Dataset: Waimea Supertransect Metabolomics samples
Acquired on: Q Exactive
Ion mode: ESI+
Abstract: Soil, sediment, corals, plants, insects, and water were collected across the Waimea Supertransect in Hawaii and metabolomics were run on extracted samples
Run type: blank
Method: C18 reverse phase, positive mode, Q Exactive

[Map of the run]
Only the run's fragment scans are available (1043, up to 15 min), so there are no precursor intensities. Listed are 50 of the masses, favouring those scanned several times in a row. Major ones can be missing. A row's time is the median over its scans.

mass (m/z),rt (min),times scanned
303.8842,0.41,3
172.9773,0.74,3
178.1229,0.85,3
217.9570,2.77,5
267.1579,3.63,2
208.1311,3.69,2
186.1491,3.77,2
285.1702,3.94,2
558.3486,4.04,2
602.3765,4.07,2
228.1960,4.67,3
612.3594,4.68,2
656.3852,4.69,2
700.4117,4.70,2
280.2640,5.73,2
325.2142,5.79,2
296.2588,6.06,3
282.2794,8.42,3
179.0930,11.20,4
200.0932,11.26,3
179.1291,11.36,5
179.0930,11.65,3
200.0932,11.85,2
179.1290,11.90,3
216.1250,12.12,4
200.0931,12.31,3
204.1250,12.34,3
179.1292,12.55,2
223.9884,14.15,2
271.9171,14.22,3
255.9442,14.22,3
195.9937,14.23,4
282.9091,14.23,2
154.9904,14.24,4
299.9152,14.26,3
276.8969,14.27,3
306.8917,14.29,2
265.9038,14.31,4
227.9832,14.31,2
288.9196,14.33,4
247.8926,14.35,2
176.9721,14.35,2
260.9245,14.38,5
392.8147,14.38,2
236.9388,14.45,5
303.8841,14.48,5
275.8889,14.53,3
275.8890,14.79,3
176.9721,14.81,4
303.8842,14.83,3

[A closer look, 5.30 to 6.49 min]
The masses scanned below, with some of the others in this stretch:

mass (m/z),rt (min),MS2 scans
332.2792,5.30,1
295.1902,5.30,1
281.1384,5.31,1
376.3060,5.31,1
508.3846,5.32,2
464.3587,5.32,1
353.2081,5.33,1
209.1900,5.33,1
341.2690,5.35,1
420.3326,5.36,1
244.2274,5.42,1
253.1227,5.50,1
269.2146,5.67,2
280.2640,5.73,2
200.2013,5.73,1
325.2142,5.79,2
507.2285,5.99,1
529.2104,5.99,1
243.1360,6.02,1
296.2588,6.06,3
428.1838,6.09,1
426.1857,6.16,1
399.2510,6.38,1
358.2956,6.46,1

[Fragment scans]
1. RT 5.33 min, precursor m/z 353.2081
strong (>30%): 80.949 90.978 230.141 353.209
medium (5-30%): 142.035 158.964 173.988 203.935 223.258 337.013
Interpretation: Tentative composition C18H34KO4+. Another ion of the same compound would help confirm this.

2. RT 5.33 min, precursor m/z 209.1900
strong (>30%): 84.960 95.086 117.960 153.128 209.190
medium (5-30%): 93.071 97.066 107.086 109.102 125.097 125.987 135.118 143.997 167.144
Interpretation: Ion formula C14H25O+; adduct and structure open.
Assigned peaks:
  209.190 precursor
  167.144 C11H19O+ (loss of C3H6)
  153.128 C10H17O+ (loss of C4H8)
  135.118 C10H15+ (loss of C4H10O)
  125.097 C8H13O+ (loss of C6H12)
  109.102 C8H13+
  107.086 C8H11+
  97.066 C6H9O+
  95.086 C7H11+
  93.071 C7H9+

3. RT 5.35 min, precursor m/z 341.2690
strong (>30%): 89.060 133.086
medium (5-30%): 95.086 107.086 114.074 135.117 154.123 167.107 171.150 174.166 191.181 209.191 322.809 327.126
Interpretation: Likely formula C20H36O4 ([M+H]+, ion C20H37O4+).
Assigned peaks:
  209.191 C14H25O+
  191.181 C14H23+
  167.107 C10H15O2+
  135.117 C10H15+
  107.086 C8H11+
  95.086 C7H11+

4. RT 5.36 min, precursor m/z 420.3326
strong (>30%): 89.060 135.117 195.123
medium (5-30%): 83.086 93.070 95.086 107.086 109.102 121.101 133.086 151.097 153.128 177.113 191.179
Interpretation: Likely formula C22H42O6 ([M+NH4]+, ion C22H46NO6+).
Assigned peaks:
  195.123 C8H19O5+
  191.179 C14H23+
  153.128 C10H17O+
  151.097 C6H15O4+
  135.117 C10H15+
  121.101 C9H13+
  109.102 C8H13+
  107.086 C8H11+
  95.086 C7H11+
  93.070 C7H9+
  83.086 C6H11+

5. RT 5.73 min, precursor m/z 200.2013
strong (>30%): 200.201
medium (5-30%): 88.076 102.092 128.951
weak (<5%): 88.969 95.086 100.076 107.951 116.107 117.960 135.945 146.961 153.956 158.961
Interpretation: Likely formula C12H25NO ([M+H]+, ion C12H26NO+).
Ranked candidates for C12H25NO [M+H]+:
  Dodecanamide, CCCCCCCCCCCC(N)=O (9%)
  N,N-Dimethyldecanamide, CCCCCCCCCC(=O)N(C)C (4%)
  none of these (87%)
Assigned peaks:
  200.201 precursor
  116.107 C6H14NO+ (loss of C6H12)
  102.092 C5H12NO+ (loss of C7H14)
  100.076 C5H10NO+
  95.086 C7H11+
  88.076 C4H10NO+

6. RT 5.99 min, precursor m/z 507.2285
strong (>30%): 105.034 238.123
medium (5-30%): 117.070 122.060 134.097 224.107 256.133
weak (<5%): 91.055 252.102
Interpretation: [M+H]+, C32H30N2O4, O=C(NC(COC(=O)C(Cc1ccccc1)NC(=O)c1ccccc1)Cc1ccccc1)c1ccccc1, Asperphenamate [level 2]. Belongs to Organic acids and derivatives / Carboxylic acids and derivatives.
Assigned peaks:
  252.102 C16H14NO2+
  238.123 C16H16NO+ from *CC(Cc1ccccc1)NC(=O)c1ccccc1
  224.107 C15H14NO+ from *C(Cc1ccccc1)NC(=O)c1ccccc1
  134.097 C9H12N+
  122.060 C7H8NO+ from *NC(=O)c1ccccc1
  117.070 C9H9+
  105.034 C7H5O+ benzoyl
  91.055 C7H7+ benzyl/tropylium

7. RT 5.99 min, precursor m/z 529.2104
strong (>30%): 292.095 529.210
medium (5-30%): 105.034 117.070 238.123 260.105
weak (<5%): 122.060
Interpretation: Comes out with scan 6, and the two masses fit one molecule, C32H30N2O4, as [M+H]+ there and [M+Na]+ here. [M+Na]+ of Asperphenamate (C32H30N2O4); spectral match. O=C(NC(COC(=O)C(Cc1ccccc1)NC(=O)c1ccccc1)Cc1ccccc1)c1ccccc1. (Organic acids and derivatives > Carboxylic acids and derivatives).
Assigned peaks:
  529.210 precursor
  292.095 C16H15NNaO3+
  260.105 C16H15NNaO+
  238.123 C16H16NO+ from *CC(Cc1ccccc1)NC(=O)c1ccccc1
  122.060 C7H8NO+ from *NC(=O)c1ccccc1
  117.070 C9H9+
  105.034 C7H5O+ benzoyl

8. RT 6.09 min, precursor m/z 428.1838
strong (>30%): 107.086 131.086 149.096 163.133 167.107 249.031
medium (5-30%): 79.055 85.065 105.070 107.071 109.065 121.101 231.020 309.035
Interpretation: By mass alone: 131.086 C10H11+, 121.101 C9H13+, 109.065 C7H9O+, 107.086 C8H11+, 107.071 C4H11O3+, 105.070 C8H9+, 85.065 C5H9O+, 79.055 C6H7+. Formula: undetermined. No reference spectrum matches.

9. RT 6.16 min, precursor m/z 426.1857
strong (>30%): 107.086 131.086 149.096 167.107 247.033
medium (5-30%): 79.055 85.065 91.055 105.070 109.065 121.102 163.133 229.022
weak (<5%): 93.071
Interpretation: Likely formula C18H33BrO5 ([M+NH4]+, ion C18H37BrNO5+).
Assigned peaks:
  167.107 C10H15O2+
  163.133 C8H19O3+
  149.096 C10H13O+
  131.086 C10H11+
  121.102 C9H13+
  109.065 C7H9O+
  107.086 C8H11+
  105.070 C8H9+
  93.071 C7H9+
  91.055 C7H7+
  85.065 C5H9O+
  79.055 C6H7+

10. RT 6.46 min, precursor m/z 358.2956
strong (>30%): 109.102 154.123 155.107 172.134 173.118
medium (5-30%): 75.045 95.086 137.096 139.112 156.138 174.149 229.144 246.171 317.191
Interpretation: Ion formula C20H40NO4+; adduct and structure open.
Assigned peaks:
  246.171 C12H24NO4+
  229.144 C12H21O4+
  174.149 C9H20NO2+
  173.118 C9H17O3+
  172.134 C9H18NO2+
  156.138 C9H18NO+
  155.107 C9H15O2+
  154.123 C9H16NO+
  139.112 C9H15O+
  137.096 C9H13O+
  109.102 C8H13+
  95.086 C7H11+
  75.045 C3H7O2+

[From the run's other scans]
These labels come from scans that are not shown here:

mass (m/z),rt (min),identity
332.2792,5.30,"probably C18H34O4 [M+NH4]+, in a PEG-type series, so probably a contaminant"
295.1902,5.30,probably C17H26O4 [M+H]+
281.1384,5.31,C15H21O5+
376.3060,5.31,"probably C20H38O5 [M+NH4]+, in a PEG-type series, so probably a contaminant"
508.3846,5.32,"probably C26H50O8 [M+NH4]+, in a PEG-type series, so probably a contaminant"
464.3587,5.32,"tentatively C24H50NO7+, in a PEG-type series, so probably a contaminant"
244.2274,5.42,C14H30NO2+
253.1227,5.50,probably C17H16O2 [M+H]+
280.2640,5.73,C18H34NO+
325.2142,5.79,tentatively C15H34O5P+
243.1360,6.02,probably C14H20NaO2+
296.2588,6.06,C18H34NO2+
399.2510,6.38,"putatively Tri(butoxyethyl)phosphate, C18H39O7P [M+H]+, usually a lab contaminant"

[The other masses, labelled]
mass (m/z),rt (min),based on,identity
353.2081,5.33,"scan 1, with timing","probably [M+K]+ of the molecule that gives 332.2792 (C18H34O4), in a PEG-type series, so probably a contaminant"
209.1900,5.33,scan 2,C14H25O+
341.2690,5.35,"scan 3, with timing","probably [M+H-H2O]+ of the molecule that gives 376.3060 (C20H38O5), in a PEG-type series, so probably a contaminant"
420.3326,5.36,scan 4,"probably C22H42O6 [M+NH4]+, in a PEG-type series, so probably a contaminant"
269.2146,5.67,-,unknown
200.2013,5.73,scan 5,probably C12H25NO [M+H]+
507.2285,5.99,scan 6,"putatively Asperphenamate, C32H30N2O4 [M+H]+"
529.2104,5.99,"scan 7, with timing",probably [M+Na]+ of the molecule that gives 507.2285 (putatively Asperphenamate)
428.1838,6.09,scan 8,unknown
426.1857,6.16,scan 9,probably C18H33BrO5 [M+NH4]+
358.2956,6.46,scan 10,C20H40NO4+

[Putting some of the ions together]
- At 5.30 min, 2 masses probably come from one molecule, C18H34O4, in a PEG-type series, so probably a contaminant: 332.2792 [M+NH4]+ and 353.2081 [M+K]+.
- At 5.31 min, 2 masses probably come from one molecule, C20H38O5, in a PEG-type series, so probably a contaminant: 376.3060 [M+NH4]+ and 341.2690 [M+H-H2O]+.
- At 5.99 min, 2 masses probably come from one molecule, putatively Asperphenamate (C32H30N2O4): 507.2285 [M+H]+ and 529.2104 [M+Na]+.